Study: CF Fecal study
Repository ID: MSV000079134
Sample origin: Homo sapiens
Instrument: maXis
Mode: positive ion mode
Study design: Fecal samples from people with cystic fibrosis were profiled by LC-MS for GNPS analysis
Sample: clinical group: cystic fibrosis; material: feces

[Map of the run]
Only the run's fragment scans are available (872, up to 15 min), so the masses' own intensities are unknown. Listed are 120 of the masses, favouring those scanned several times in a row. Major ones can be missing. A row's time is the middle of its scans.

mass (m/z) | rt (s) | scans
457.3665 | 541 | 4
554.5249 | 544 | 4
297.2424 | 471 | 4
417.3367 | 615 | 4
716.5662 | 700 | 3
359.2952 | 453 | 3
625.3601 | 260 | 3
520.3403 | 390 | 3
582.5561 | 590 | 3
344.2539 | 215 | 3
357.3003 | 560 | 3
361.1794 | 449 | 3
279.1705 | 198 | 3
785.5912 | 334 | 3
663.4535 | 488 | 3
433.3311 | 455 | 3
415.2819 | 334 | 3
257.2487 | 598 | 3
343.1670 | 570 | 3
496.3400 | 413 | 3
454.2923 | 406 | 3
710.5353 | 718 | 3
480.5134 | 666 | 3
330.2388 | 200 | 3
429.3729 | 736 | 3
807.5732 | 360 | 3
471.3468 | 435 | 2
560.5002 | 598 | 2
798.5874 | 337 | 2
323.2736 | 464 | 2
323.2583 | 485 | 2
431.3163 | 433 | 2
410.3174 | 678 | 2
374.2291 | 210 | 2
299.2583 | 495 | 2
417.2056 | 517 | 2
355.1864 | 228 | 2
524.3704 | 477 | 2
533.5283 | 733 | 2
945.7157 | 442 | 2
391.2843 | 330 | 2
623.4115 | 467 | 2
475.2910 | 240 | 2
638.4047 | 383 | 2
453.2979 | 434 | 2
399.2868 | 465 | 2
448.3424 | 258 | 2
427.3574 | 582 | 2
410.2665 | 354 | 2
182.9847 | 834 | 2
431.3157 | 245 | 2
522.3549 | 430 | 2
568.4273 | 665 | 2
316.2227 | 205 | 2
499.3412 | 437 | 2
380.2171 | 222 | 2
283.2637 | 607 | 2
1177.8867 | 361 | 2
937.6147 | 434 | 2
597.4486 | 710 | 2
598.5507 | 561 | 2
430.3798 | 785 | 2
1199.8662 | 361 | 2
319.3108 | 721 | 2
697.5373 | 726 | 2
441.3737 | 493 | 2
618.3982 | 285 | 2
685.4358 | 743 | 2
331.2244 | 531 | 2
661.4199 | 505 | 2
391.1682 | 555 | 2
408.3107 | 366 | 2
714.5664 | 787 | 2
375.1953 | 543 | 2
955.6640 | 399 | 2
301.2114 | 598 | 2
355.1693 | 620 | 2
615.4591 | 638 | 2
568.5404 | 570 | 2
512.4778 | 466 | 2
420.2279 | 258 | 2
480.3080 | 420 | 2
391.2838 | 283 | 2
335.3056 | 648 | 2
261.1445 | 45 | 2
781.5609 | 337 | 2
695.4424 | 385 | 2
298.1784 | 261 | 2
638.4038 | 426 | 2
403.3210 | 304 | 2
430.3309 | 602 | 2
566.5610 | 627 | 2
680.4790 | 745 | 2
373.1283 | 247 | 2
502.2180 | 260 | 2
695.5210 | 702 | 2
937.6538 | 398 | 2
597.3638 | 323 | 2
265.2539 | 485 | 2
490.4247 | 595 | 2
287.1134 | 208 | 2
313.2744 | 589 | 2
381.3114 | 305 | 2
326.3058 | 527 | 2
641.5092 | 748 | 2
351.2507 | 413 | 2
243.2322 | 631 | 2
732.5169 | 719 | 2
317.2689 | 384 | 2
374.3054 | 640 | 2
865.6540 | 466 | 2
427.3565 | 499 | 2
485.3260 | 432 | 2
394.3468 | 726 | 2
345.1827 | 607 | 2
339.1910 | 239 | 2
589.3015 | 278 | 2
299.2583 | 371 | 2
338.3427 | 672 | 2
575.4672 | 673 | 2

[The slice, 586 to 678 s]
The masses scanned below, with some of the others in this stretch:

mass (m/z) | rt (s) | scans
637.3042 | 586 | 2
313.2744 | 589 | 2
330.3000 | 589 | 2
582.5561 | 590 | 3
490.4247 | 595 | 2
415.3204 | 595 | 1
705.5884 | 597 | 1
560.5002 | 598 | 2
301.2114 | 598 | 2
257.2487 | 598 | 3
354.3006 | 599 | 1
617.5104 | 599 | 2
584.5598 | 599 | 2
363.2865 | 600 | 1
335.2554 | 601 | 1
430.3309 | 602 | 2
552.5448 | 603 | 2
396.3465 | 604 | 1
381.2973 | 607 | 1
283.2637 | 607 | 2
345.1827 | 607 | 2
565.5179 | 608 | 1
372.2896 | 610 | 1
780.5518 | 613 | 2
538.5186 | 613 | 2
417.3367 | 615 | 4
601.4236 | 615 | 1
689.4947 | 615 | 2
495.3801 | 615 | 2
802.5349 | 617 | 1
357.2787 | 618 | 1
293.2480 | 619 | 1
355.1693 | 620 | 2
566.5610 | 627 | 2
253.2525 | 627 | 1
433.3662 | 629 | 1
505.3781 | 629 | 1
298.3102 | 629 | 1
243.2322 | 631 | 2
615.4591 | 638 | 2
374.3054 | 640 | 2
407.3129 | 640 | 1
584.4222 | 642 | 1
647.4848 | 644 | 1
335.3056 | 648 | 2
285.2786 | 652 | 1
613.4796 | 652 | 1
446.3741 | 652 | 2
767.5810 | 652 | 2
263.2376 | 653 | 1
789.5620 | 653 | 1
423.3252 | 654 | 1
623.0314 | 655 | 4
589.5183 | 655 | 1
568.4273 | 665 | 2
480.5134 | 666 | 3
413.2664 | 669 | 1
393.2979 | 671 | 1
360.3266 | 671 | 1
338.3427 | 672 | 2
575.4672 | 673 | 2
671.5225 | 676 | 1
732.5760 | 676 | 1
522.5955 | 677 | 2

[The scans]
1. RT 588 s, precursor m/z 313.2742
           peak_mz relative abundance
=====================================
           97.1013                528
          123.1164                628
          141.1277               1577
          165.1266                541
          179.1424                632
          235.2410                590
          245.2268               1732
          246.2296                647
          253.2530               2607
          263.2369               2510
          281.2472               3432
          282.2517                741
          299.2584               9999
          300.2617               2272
Likely formula C19H36O3 ([M+H]+, ion C19H37O3+). Class: Fatty Acyls.
Assigned peaks:
97.1013 C7H13+
123.1164 C9H15+ (C10H22O3 lost)
141.1277 C9H17O+ (C10H20O2 lost)
165.1266 C11H17O+
235.2410 C17H31+ (C2H6O3 lost)
245.2268 C18H29+
253.2530 C17H33O+ (C2H4O2 lost)
263.2369 C18H31O+
281.2472 C18H33O2+ (CH4O lost)
299.2584 C18H35O3+ (CH2 lost)
Chance of each structure for C19H36O3 [M+H]+:
0.44 Methyl 10-oxooctadecanoate, CCCCCCCCC(=O)CCCCCCCCC(=O)OC
0.56 something else

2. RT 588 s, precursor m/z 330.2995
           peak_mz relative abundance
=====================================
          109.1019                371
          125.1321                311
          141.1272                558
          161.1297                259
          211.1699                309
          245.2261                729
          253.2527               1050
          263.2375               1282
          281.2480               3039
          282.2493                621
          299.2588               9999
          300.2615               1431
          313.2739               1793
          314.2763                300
Appears at about the same time as scan 1, and the two masses fit one molecule, C19H36O3, as [M+H]+ there and [M+NH4]+ here. The ion is then C19H40NO3+.
Assigned peaks:
141.1272 C9H17O+ (C10H23NO2 lost)
245.2261 C18H29+
253.2527 C17H33O+ (C2H7NO2 lost)
263.2375 C18H31O+
281.2480 C18H33O2+
299.2588 C18H35O3+ (CH5N lost)
313.2739 C19H37O3+ (NH3 lost)

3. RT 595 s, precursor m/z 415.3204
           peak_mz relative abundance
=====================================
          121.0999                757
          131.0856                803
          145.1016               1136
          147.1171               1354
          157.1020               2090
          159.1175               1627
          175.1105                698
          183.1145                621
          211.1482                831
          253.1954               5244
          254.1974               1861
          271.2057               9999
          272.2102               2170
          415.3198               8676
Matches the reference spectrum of diosgenin. Formula C27H42O3, ion [M+H]+, structure CC1CCC2(OC1)OC1CC3C4CC=C5CC(O)CCC5(C)C4CCC3(C)C1C2C. Class: Lipids and lipid-like molecules > Prenol lipids.
Assigned peaks:
131.0856 C10H11+
145.1016 C11H13+
147.1171 C11H15+
157.1020 C12H13+
159.1175 C12H15+
175.1105 C12H15O+
211.1482 C16H19+
253.1954 C19H25+ (C8H18O3 lost)
271.2057 C19H27O+ (C8H16O2 lost)
415.3198 C27H43O3+ precursor

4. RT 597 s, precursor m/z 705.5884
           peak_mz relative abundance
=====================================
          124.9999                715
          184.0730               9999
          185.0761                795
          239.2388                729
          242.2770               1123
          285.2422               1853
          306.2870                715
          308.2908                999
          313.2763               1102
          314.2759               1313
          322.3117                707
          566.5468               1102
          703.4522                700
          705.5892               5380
sphingomyelin; SM 34:0;O2; C39H81N2O6P; [M+H]+. Sum composition; the individual chains are not resolved.
Assigned peaks:
124.9999 C2H6O4P+
184.0730 C5H15NO4P+
285.2422 C17H33O3+
322.3117 C21H40NO+
566.5468 C36H72NO3+ (C3H10NO3P lost)
705.5892 C39H82N2O6P+ precursor

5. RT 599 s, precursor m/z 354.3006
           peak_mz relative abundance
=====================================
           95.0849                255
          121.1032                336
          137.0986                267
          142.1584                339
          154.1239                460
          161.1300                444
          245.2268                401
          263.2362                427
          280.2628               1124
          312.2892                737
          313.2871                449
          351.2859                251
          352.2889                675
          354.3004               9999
The ion is C21H40NO3+.

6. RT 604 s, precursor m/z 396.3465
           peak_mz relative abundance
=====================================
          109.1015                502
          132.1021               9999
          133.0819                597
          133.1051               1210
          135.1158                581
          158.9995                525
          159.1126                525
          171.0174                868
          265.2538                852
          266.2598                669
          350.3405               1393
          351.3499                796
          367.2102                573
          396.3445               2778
Tentatively the lipid FA 18:1 amide of leucine (C24H45NO3, [M+H]+).
Assigned peaks:
109.1015 C8H13+
132.1021 C6H14NO2+
135.1158 C10H15+
265.2538 C18H33O+ (C6H13NO2 lost)
350.3405 C23H44NO+ (CH2O2 lost)
396.3445 C24H46NO3+ precursor

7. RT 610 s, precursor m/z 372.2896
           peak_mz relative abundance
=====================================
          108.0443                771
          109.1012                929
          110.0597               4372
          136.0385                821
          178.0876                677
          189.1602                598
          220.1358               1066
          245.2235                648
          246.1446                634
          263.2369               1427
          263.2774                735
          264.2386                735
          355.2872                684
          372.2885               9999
Likely formula C24H37NO2 ([M+H]+, ion C24H38NO2+).
Assigned peaks:
108.0443 C6H6NO+
109.1012 C8H13+
110.0597 C6H8NO+
136.0385 C7H6NO2+
263.2369 C18H31O+ (C6H7NO lost)
355.2872 C24H37NO+•
372.2885 C24H38NO2+ precursor

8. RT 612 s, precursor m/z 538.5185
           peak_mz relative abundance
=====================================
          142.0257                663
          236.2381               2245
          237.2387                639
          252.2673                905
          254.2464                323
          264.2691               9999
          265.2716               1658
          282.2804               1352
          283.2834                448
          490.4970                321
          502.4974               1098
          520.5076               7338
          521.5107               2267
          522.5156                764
Cer 18:1;O2/16:0, C34H67NO3, [M+H]+; ceramide by its class-specific fragments. Double-bond positions are not determined.
Assigned peaks:
236.2381 C16H30N+
252.2673 C17H34N+
264.2691 C18H34N+
282.2804 C18H36NO+
502.4974 C34H64NO+ (2 H2O lost)
520.5076 C34H66NO2+ (H2O lost)

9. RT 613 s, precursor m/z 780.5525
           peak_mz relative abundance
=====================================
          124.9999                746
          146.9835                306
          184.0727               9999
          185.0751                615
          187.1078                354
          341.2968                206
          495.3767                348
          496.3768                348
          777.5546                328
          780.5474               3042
Likely formula C44H78NO8P ([M+H]+, ion C44H79NO8P+). Class: Glycerophospholipids.
Assigned peaks:
124.9999 C2H6O4P+
184.0727 C5H15NO4P+
780.5474 C44H79NO8P+ precursor

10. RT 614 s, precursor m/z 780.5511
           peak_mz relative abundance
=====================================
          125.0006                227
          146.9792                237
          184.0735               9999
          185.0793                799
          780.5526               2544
Likely formula C44H78NO8P ([M+H]+, ion C44H79NO8P+). Class: Glycerophospholipids.
Assigned peaks:
184.0735 C5H15NO4P+
780.5526 C44H79NO8P+ precursor

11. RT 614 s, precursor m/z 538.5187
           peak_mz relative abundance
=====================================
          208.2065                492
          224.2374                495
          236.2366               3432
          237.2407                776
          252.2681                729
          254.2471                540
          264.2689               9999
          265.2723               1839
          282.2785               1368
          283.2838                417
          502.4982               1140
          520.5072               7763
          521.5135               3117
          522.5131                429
Fragments are those of a ceramide. Mass fits Cer 34:1;O2, C34H67NO3, as [M+H]+. Sum composition; the individual chains are not resolved.
Assigned peaks:
208.2065 C14H26N+
224.2374 C15H30N+
236.2366 C16H30N+
252.2681 C17H34N+
254.2471 C16H32NO+
264.2689 C18H34N+
282.2785 C18H36NO+
502.4982 C34H64NO+ (2 H2O lost)
520.5072 C34H66NO2+ (H2O lost)

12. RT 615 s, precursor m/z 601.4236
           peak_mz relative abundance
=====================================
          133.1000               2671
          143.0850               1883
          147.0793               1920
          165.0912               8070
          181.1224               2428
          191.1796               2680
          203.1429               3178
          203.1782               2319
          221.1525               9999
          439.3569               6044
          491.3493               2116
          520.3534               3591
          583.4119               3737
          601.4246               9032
The ion is C40H57O4+. Class: Prenol lipids.
Assigned peaks:
143.0850 C11H11+
147.0793 C10H11O+
165.0912 C10H13O2+
181.1224 C11H17O2+
191.1796 C14H23+
203.1429 C14H19O+
203.1782 C15H23+
221.1525 C14H21O2+
439.3569 C30H47O2+ (C10H10O2 lost)
491.3493 C33H47O3+ (C7H10O lost)
520.3534 C34H48O4+•
583.4119 C40H55O3+ (H2O lost)
601.4246 C40H57O4+ precursor

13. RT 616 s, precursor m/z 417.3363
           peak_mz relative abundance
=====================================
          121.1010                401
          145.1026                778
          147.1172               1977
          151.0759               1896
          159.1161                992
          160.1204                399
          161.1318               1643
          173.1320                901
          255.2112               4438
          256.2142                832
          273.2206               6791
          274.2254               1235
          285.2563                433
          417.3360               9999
Tentative: Tigogenin (C27H44O3, [M+H]+), CC1CCC2(OC1)OC1CC3C4CCC5CC(O)CCC5(C)C4CCC3(C)C1C2C, or a close isomer.
Assigned peaks:
121.1010 C9H13+
147.1172 C11H15+
159.1161 C12H15+
161.1318 C12H17+
173.1320 C13H17+
255.2112 C19H27+ (C8H18O3 lost)
273.2206 C19H29O+ (C8H16O2 lost)
285.2563 C21H33+ (C6H12O3 lost)
417.3360 C27H45O3+ precursor

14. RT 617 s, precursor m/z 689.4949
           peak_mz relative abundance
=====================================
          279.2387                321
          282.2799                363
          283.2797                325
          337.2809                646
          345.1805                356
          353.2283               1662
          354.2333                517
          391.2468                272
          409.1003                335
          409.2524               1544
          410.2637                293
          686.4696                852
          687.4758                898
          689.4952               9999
Best ion formula, uncertain: C39H70NaO8+.

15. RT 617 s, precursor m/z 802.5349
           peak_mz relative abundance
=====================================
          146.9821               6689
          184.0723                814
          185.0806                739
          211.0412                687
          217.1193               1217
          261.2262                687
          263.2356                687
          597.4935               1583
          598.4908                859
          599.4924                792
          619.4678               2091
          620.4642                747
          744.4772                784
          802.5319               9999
Elutes with scan 9, and the two masses fit one molecule, C44H78NO8P, as [M+H]+ there and [M+Na]+ here. That would make the ion C44H78NNaO8P+.
Assigned peaks:
146.9821 C2H5NaO4P+
185.0806 C9H13O4+
217.1193 C12H18NaO2+
598.4908 C33H70NNaO4P+
802.5319 C44H78NNaO8P+ precursor

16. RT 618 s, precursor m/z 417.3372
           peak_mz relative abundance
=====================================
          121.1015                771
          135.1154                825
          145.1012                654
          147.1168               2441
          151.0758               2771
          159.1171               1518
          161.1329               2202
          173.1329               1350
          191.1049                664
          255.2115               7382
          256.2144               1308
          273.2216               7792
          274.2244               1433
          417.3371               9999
Tentative: Tigogenin (C27H44O3, [M+H]+), CC1CCC2(OC1)OC1CC3C4CCC5CC(O)CCC5(C)C4CCC3(C)C1C2C, or a close isomer. Belongs to Lipids and lipid-like molecules > Prenol lipids.
Assigned peaks:
121.1015 C9H13+
145.1012 C11H13+
147.1168 C11H15+
159.1171 C12H15+
161.1329 C12H17+
173.1329 C13H17+
255.2115 C19H27+ (C8H18O3 lost)
273.2216 C19H29O+ (C8H16O2 lost)
417.3371 C27H45O3+ precursor

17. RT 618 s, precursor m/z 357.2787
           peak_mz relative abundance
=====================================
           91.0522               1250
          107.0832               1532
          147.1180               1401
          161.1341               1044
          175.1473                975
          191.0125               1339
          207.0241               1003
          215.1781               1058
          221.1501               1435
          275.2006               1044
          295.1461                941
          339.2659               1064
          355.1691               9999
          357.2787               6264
Best ion formula, uncertain: C24H37O2+.

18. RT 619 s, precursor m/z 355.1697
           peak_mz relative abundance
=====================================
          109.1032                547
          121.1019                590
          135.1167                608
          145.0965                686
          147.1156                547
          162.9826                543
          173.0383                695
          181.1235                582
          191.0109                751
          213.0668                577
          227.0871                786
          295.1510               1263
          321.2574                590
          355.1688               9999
Fragments with one fitting formula: 145.0965 C6H13N2O2+, 135.1167 C10H15+, 121.1019 C9H13+.

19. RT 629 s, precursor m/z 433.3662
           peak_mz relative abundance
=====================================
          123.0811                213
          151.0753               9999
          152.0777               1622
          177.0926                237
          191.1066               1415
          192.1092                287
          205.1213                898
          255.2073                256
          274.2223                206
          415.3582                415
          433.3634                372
Likely formula C28H48O3 ([M+H]+, ion C28H49O3+). Class: Prenol lipids.
Assigned peaks:
151.0753 C9H11O2+
191.1066 C12H15O2+
205.1213 C13H17O2+
415.3582 C28H47O2+ (H2O lost)
433.3634 C28H49O3+ precursor

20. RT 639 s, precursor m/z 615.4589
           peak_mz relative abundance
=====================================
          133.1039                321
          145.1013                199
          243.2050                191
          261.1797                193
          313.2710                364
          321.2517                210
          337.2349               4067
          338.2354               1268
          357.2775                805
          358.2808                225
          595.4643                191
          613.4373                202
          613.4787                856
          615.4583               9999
Best ion formula, uncertain: C36H64NaO6+. This spectrum alone may not be enough to confirm it.
Assigned peaks:
145.1013 C11H13+
337.2349 C18H34NaO4+
615.4583 C36H64NaO6+ precursor

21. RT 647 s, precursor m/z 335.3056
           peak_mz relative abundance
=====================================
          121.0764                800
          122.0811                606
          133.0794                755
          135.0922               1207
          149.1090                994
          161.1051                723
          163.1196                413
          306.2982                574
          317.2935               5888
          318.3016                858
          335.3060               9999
Likely formula C21H38N2O ([M+H]+, ion C21H39N2O+).
Assigned peaks:
121.0764 C7H9N2+
135.0922 C8H11N2+
317.2935 C21H37N2+ (H2O lost)
318.3016 C21H38N2+•
335.3060 C21H39N2O+ precursor

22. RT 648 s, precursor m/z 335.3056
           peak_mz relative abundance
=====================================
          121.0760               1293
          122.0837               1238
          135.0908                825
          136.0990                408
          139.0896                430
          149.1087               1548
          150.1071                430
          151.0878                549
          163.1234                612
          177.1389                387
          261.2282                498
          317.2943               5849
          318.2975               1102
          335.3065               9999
Likely formula C21H38N2O ([M+H]+, ion C21H39N2O+).
Assigned peaks:
121.0760 C7H9N2+
122.0837 C7H10N2+•
135.0908 C8H11N2+
163.1234 C10H15N2+ (C11H24O lost)
177.1389 C11H17N2+ (C10H22O lost)
317.2943 C21H37N2+ (H2O lost)
335.3065 C21H39N2O+ precursor

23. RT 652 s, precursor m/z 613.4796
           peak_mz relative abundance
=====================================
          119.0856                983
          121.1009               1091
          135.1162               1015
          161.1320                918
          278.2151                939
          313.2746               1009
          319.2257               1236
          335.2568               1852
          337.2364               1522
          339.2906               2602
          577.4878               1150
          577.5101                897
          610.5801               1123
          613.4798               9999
Best ion formula, uncertain: C39H65O5+. A better scan would help confirm this.

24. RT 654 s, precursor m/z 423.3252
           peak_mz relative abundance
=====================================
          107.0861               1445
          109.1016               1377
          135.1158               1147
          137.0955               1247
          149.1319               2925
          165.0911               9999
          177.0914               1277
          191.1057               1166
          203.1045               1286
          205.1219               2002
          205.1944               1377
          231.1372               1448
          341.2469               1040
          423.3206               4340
Best ion formula, uncertain: C29H43O2+. Class: Prenol lipids.
Assigned peaks:
107.0861 C8H11+
109.1016 C8H13+
135.1158 C10H15+
137.0955 C9H13O+
149.1319 C11H17+
165.0911 C10H13O2+
177.0914 C11H13O2+
191.1057 C12H15O2+
205.1219 C13H17O2+
205.1944 C15H25+
231.1372 C15H19O2+ (C14H24 lost)
341.2469 C23H33O2+ (C6H10 lost)
423.3206 C29H43O2+ precursor
Chance of each structure:
0.25 Vatiquinone, CC(C)=CCCC(C)=CCCC(C)=CCCC(C)(O)CCC1=C(C)C(=O)C(C)=C(C)C1=O as [M+H-H2O]+
0.17 CC(C)=CCCC(C)=CC=CC(C)=CCCC1(C)CCc2c(C)c(O)c(C)c(C)c2O1 as [M+H]+
0.58 something else

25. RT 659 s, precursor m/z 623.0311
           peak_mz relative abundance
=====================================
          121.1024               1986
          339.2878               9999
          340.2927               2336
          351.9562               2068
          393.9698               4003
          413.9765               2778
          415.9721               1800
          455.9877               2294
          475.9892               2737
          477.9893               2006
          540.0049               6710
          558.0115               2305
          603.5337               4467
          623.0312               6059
Unknown.

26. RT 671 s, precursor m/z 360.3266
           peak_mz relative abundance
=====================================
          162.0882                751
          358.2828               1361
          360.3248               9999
Best ion formula, uncertain: C24H42NO+. A better scan would help confirm this.

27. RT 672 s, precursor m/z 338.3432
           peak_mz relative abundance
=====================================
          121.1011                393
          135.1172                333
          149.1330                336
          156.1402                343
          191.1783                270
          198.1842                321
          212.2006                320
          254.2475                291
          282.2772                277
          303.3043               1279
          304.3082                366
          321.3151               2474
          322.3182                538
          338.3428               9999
Likely formula C22H43NO ([M+H]+, ion C22H44NO+).
Assigned peaks:
121.1011 C9H13+
135.1172 C10H15+
149.1330 C11H17+
198.1842 C12H24NO+ (C10H20 lost)
212.2006 C13H26NO+ (C9H18 lost)
254.2475 C16H32NO+ (C6H12 lost)
282.2772 C18H36NO+ (C4H8 lost)
303.3043 C22H39+ (H2O + NH3 lost)
321.3151 C22H41O+ (NH3 lost)
338.3428 C22H44NO+ precursor

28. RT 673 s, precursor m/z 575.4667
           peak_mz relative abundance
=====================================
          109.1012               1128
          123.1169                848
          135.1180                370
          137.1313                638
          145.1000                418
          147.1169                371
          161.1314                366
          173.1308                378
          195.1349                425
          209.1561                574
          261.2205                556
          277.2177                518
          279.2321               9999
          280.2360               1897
Best ion formula, uncertain: C36H63O5+.
Assigned peaks:
109.1012 C8H13+
123.1169 C9H15+
261.2205 C18H29O+
277.2177 C18H29O2+
279.2321 C18H31O2+

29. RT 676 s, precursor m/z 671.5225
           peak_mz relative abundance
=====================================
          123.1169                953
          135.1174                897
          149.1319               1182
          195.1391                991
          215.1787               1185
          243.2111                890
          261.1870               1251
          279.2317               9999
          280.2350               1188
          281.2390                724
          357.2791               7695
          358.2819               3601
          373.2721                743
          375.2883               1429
Best ion formula, uncertain: C42H71O6+.
Assigned peaks:
123.1169 C9H15+
135.1174 C10H15+
149.1319 C11H17+
195.1391 C12H19O2+
215.1787 C16H23+
243.2111 C18H27+
279.2317 C18H31O2+
357.2791 C24H37O2+
373.2721 C24H37O3+
375.2883 C24H39O3+

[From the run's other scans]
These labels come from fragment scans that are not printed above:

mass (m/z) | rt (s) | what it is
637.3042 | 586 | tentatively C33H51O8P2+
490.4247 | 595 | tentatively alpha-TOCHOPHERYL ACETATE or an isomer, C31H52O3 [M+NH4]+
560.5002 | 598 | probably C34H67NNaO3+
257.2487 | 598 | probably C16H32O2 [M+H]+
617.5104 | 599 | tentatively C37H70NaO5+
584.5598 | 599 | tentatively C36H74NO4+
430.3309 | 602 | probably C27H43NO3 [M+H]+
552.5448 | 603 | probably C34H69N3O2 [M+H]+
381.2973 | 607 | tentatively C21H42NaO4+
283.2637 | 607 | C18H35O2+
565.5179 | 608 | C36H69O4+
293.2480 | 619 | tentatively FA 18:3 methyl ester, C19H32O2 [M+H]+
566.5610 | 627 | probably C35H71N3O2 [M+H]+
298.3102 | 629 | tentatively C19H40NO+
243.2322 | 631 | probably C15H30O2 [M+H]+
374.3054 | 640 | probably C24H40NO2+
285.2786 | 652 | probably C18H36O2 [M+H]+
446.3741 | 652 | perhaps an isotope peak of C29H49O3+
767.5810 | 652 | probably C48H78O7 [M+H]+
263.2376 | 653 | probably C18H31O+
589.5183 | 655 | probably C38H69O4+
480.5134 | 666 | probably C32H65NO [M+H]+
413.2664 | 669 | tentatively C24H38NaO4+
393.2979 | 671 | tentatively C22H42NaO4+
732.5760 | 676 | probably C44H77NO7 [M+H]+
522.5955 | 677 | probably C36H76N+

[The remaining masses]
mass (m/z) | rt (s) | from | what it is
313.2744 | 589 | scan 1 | probably C19H36O3 [M+H]+
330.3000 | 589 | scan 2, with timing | probably [M+NH4]+ of the molecule that gives 313.2744 (C19H36O3)
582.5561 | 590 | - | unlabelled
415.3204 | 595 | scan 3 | putatively diosgenin, C27H42O3 [M+H]+
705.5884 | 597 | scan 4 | SM 34:0;O2, C39H81N2O6P [M+H]+
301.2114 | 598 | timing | probably [M+2Na-H]+ of the molecule that gives 257.2487 (C16H32O2)
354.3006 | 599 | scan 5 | probably C21H40NO3+
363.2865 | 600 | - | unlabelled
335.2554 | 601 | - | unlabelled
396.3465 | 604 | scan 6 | tentatively FA 18:1 amide of leucine, C24H45NO3 [M+H]+
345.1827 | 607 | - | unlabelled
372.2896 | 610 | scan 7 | probably C24H37NO2 [M+H]+
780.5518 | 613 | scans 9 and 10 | probably C44H78NO8P [M+H]+
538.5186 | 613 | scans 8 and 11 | Cer 18:1;O2/16:0, C34H67NO3 [M+H]+
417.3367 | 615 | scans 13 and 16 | tentatively Tigogenin or an isomer, C27H44O3 [M+H]+
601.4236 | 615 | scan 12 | C40H57O4+
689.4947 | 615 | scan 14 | tentatively C39H70NaO8+
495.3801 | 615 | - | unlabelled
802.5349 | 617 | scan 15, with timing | probably [M+Na]+ of the molecule that gives 780.5518 (C44H78NO8P)
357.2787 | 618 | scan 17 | tentatively C24H37O2+
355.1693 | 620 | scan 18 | unlabelled
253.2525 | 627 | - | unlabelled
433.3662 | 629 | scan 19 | probably C28H48O3 [M+H]+
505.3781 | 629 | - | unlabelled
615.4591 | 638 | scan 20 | tentatively C36H64NaO6+
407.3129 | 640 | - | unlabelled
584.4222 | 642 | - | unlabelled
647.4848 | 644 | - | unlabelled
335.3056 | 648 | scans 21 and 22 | probably C21H38N2O [M+H]+
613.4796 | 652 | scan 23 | tentatively C39H65O5+
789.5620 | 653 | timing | probably [M+Na]+ of the molecule that gives 767.5810 (C48H78O7)
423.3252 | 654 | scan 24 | tentatively C29H43O2+
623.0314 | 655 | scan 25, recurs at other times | unlabelled (perhaps background, or a peak's tail)
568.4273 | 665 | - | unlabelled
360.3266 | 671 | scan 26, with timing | tentatively C24H42NO+, though it may just be [M+Na]+ of the molecule that gives 338.3427 (C22H43NO)
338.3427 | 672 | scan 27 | probably C22H43NO [M+H]+
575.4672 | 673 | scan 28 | tentatively C36H63O5+
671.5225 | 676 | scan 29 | tentatively C42H71O6+

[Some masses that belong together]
- At 589 s, 2 masses probably come from one molecule, C19H36O3: 313.2744 [M+H]+ and 330.3000 [M+NH4]+.
- At 598 s, 2 masses probably come from one molecule, C16H32O2: 257.2487 [M+H]+ and 301.2114 [M+2Na-H]+.
- At 613 s, 2 masses probably come from one molecule, C44H78NO8P: 780.5518 [M+H]+ and 802.5349 [M+Na]+.
- At 652 s, 2 masses probably come from one molecule, C48H78O7: 767.5810 [M+H]+ and 789.5620 [M+Na]+.